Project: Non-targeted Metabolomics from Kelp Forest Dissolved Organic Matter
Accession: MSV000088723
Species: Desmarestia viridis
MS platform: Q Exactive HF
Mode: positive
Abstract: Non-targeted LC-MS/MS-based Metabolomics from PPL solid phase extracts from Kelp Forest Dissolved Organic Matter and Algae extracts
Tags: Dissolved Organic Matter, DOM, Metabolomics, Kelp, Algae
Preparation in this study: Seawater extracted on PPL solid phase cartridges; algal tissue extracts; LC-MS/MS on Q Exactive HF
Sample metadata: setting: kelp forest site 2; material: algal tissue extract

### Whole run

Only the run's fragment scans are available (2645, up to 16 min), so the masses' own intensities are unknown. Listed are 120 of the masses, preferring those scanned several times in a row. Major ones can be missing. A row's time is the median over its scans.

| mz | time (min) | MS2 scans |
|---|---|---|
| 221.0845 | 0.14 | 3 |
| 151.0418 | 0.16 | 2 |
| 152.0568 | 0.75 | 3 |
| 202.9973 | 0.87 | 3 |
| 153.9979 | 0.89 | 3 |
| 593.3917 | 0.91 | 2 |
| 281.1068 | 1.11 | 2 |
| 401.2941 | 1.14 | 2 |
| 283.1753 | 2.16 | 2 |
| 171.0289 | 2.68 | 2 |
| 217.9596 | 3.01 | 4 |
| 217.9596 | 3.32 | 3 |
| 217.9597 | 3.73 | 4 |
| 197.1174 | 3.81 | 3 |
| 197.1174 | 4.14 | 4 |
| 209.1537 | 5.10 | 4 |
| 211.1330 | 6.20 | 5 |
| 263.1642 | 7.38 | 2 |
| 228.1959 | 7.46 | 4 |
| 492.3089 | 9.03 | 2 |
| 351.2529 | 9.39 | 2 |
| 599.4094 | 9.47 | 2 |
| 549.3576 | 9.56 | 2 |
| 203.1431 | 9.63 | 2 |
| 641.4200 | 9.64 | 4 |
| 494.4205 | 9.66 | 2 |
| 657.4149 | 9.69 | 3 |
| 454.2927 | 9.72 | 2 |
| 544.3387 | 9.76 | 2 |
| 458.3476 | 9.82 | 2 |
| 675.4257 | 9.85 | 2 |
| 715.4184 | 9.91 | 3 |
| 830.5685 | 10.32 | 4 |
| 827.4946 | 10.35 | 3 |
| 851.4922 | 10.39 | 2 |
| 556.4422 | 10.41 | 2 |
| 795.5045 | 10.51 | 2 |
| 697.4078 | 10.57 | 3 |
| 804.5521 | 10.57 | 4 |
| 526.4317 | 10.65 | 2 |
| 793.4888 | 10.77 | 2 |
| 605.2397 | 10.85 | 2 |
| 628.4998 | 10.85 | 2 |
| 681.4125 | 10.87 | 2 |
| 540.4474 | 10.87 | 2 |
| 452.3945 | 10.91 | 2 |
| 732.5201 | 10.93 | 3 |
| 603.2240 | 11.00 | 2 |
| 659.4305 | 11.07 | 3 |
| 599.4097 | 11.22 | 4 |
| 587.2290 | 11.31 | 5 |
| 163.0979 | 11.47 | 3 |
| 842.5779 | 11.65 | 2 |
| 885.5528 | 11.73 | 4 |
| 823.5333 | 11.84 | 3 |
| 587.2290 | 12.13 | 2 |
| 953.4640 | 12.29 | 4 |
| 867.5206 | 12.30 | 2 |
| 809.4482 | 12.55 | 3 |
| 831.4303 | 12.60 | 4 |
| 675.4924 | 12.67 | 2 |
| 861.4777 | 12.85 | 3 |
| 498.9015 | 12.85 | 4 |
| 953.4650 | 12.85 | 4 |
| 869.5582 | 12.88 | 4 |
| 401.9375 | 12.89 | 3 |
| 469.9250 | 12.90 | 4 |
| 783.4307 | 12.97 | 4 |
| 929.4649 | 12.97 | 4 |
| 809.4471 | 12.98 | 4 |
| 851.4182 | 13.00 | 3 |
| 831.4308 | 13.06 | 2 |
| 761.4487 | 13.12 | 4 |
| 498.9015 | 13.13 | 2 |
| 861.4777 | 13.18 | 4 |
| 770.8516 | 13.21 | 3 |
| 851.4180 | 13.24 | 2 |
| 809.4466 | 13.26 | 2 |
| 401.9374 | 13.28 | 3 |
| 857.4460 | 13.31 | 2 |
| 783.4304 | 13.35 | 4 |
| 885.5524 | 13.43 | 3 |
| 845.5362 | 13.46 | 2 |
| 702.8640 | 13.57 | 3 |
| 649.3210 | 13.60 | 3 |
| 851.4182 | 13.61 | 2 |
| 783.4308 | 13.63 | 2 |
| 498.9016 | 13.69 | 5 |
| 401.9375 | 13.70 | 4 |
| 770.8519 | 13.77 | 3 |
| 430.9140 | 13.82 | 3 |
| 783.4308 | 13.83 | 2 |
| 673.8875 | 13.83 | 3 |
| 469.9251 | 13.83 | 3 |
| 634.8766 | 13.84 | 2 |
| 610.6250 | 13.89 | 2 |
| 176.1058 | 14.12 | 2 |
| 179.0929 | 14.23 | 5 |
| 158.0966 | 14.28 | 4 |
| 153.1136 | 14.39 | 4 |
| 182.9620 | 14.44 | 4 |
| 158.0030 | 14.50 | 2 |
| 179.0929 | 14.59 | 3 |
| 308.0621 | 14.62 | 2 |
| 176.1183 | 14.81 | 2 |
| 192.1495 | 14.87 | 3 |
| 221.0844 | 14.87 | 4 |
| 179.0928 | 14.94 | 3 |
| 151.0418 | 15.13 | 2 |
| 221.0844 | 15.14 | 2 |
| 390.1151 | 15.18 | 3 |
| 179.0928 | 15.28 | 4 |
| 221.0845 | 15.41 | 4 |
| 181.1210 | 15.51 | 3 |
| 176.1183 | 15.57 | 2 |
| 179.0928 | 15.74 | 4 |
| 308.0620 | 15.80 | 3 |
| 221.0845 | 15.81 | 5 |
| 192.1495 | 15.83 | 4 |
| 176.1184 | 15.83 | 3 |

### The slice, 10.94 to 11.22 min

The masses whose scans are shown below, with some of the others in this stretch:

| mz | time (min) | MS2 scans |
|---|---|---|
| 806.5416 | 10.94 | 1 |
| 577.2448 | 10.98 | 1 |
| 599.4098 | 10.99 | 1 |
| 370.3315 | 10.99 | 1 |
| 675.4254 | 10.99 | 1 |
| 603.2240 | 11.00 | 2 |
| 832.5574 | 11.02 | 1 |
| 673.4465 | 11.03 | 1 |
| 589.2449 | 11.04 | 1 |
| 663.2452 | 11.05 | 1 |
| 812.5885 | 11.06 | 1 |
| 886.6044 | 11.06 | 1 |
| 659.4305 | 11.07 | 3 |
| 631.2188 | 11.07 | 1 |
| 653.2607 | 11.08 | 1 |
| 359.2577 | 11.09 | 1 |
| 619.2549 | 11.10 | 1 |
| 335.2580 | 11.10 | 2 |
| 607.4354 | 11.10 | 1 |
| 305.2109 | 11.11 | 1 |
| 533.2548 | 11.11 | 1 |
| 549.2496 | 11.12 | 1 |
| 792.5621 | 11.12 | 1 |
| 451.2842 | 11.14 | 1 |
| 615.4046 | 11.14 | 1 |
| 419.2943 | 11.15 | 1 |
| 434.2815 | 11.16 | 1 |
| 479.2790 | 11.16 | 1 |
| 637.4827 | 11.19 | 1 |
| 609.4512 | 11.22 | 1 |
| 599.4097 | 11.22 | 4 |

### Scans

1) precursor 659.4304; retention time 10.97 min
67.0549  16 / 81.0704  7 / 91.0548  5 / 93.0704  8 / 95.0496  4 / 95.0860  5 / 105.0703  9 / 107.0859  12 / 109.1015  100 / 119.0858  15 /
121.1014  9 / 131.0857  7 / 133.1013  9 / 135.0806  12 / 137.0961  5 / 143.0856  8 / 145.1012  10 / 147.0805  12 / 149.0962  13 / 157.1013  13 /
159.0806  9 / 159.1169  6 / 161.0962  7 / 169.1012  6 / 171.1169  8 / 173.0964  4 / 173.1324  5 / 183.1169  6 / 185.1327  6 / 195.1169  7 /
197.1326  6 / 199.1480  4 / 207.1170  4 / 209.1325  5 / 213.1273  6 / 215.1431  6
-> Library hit: Fucoxanthin; C42H58O6; [M+H]+; CC(=O)OC1CC(C)(C)C(=C=CC(C)=CC=CC(C)=CC=CC=C(C)C=CC=C(C)C(=O)CC23OC2(C)CC(O)CC3(C)C)C(C)(O)C1.

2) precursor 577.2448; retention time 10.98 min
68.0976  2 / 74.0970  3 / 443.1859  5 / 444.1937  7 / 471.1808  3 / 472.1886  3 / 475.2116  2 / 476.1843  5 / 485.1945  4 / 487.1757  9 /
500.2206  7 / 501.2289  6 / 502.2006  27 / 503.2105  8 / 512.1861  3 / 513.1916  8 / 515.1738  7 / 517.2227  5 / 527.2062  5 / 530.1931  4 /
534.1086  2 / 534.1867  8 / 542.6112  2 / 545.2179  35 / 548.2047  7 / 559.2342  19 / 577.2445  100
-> Peaks explained: 545.2179 C26H26FN10O3+, 502.2006 C26H25FN7O3+. Level 4: C27H29FN10O4 | [M+H]+.

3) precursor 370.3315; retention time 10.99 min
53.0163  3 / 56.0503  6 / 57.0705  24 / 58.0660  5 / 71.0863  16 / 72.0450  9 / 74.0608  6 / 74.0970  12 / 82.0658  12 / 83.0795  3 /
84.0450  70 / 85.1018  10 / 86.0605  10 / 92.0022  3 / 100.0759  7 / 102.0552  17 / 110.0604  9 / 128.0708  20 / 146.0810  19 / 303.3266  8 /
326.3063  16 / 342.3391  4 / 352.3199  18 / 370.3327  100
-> The ion is C22H44NO3+. Confidence 0.94.

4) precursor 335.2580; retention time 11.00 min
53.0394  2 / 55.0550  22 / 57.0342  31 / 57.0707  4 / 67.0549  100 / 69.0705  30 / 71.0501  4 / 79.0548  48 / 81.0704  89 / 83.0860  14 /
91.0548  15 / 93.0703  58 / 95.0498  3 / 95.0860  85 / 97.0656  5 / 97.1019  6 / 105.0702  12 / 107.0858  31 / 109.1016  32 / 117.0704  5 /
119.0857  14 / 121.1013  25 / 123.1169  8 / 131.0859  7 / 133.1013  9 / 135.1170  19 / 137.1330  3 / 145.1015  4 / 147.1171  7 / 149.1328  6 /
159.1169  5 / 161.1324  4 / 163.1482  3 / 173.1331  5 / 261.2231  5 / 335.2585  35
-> The ion is C21H35O3+. Confidence 1.00.

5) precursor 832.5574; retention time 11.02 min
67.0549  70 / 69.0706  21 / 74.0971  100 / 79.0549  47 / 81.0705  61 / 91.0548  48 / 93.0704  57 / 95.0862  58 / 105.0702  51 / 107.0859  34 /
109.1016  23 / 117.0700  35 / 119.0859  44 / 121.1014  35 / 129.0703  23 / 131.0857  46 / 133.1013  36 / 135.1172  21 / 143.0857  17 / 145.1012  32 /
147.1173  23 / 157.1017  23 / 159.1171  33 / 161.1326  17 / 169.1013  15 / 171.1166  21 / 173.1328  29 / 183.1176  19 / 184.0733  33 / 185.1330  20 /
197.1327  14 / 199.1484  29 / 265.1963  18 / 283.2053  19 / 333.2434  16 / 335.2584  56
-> By mass alone: 95.0862 C7H11+, 93.0704 C7H9+, 81.0705 C6H9+, 74.0971 C4H12N+, 67.0549 C5H7+.

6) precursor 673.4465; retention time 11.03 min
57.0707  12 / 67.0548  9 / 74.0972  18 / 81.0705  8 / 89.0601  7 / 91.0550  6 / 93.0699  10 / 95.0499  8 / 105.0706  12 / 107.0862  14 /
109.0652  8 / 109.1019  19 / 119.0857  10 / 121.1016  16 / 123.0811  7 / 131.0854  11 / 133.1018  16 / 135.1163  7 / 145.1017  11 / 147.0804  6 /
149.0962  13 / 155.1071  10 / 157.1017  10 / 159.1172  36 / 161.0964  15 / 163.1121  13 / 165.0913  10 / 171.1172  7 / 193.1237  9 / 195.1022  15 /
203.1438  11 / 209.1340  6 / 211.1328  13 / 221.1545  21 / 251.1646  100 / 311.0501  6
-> Fragment formulas: 251.1646 C15H23O3+, 221.1545 C14H21O2+, 159.1172 C12H15+. Ion formula probably C43H61O6+. Confidence 0.55.

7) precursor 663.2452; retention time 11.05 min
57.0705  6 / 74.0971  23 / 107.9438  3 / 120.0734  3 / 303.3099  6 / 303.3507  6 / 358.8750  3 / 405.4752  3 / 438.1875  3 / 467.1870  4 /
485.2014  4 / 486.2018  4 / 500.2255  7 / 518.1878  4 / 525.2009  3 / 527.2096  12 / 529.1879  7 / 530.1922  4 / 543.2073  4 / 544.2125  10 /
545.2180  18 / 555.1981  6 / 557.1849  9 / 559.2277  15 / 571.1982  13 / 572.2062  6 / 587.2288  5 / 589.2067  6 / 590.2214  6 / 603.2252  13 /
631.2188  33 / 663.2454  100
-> Neutral losses: C2H4O2 to 603.2252. By mass alone: 74.0971 C4H12N+, 57.0705 C4H9+.

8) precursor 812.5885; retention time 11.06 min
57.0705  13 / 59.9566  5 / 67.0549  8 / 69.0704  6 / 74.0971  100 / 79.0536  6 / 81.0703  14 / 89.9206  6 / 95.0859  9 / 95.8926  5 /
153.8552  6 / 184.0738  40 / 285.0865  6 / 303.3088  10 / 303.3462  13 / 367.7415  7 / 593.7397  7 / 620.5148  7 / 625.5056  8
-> By mass alone: 95.0859 C7H11+, 81.0703 C6H9+, 74.0971 C4H12N+, 67.0549 C5H7+, 57.0705 C4H9+.

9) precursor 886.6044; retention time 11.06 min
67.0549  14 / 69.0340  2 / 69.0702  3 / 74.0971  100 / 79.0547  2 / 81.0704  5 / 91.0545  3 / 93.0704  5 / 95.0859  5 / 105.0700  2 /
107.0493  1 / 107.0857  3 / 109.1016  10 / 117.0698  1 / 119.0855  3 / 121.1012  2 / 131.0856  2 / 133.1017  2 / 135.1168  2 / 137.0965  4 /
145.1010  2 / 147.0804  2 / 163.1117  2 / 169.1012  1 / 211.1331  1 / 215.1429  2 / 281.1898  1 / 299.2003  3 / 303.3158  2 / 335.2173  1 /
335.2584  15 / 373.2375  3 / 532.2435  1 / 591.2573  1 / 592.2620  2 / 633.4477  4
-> By mass alone: 109.1016 C8H13+, 95.0859 C7H11+, 74.0971 C4H12N+, 67.0549 C5H7+.

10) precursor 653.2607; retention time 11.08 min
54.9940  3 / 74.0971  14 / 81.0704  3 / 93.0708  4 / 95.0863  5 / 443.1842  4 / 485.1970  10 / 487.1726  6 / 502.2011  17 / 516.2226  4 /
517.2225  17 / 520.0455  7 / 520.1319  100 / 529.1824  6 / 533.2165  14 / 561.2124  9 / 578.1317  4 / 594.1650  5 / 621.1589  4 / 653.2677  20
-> By mass alone: 95.0863 C7H11+, 74.0971 C4H12N+.

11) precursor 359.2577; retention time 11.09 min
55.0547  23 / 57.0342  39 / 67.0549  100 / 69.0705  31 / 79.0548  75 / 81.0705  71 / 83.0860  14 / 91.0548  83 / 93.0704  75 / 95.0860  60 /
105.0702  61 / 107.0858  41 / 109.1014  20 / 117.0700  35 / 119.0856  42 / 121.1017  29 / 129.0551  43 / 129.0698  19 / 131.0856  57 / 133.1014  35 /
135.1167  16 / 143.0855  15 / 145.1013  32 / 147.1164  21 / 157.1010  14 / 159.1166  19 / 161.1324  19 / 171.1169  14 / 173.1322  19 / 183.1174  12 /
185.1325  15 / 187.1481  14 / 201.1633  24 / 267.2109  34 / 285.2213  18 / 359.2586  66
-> Assigned product ions: 91.0548 C7H7+, 79.0548 C6H7+, 67.0549 C5H7+. The ion is C23H35O3+. Confidence 1.00.

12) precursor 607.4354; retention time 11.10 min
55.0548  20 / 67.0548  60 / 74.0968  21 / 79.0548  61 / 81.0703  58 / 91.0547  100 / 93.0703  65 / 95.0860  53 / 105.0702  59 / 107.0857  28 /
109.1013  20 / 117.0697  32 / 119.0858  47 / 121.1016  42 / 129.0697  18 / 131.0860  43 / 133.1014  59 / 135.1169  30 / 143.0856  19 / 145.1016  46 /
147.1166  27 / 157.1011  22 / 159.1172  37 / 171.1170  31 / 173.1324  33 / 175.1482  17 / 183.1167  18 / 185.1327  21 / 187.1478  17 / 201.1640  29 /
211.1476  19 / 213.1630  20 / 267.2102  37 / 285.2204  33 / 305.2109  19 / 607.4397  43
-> By mass alone: 105.0702 C8H9+, 93.0703 C7H9+, 91.0547 C7H7+, 79.0548 C6H7+, 67.0548 C5H7+.

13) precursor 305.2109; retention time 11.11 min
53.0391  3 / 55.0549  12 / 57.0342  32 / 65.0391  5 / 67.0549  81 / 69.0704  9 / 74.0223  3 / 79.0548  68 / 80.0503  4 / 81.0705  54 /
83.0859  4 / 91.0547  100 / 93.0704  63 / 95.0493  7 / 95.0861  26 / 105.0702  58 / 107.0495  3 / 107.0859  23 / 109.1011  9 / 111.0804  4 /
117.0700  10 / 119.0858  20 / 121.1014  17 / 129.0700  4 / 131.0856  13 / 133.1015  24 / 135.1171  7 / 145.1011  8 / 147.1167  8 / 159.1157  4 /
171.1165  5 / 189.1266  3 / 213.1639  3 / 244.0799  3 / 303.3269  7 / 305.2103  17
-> The ion is C19H29O3+. Confidence 1.00.

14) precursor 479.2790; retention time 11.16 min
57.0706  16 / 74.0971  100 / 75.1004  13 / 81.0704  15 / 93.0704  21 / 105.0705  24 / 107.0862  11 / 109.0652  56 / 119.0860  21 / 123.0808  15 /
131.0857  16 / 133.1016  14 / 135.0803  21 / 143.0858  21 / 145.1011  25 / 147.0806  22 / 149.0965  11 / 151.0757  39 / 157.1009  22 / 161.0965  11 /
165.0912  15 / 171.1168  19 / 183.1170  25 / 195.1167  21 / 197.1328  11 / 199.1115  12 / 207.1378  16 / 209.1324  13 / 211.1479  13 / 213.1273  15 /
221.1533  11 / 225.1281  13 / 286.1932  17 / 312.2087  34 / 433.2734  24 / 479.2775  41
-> The ion is C30H39O5+. Confidence 0.98.

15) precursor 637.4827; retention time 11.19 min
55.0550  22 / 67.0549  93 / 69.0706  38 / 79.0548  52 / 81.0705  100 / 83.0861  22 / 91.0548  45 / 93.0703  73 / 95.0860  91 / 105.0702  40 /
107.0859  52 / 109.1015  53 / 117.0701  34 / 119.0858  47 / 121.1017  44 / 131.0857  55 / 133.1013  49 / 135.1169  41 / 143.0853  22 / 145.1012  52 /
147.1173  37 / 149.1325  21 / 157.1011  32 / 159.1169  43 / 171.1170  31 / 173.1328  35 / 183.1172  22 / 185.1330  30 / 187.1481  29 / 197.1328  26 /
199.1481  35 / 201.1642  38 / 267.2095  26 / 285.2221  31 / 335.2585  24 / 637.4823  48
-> Ion formula probably C41H65O5+.

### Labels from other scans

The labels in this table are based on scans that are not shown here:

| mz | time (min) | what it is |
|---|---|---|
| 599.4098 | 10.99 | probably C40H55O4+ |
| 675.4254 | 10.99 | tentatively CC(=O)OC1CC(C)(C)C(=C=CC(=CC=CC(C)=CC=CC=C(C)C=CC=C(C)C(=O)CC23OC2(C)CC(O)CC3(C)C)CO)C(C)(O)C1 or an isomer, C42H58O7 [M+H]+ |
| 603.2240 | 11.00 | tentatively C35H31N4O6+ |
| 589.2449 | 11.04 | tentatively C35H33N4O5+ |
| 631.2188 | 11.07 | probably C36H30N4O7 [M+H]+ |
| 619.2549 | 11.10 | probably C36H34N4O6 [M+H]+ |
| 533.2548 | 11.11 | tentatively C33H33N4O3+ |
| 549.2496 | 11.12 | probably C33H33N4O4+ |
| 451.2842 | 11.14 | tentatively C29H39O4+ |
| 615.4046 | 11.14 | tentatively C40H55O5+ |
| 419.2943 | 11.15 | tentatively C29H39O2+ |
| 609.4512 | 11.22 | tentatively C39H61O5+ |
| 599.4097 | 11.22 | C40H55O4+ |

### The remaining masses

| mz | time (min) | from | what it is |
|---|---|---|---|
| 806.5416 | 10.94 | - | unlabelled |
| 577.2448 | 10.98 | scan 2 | probably C27H29FN10O4 [M+H]+ |
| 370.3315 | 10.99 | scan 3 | C22H44NO3+ |
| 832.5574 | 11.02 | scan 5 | unlabelled |
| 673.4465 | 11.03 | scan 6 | tentatively C43H61O6+ |
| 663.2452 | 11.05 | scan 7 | unlabelled |
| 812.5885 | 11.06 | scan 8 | unlabelled |
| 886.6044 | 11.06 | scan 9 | unlabelled |
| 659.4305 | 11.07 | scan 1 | putatively Fucoxanthin, C42H58O6 [M+H]+ |
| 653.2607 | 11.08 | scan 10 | unlabelled |
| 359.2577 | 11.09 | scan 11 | C23H35O3+ |
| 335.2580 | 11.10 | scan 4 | C21H35O3+ |
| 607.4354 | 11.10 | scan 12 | unlabelled |
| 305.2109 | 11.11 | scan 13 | C19H29O3+ |
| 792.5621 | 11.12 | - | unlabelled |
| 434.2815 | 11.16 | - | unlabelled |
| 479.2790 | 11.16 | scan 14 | C30H39O5+ |
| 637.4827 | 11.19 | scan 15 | tentatively C41H65O5+ |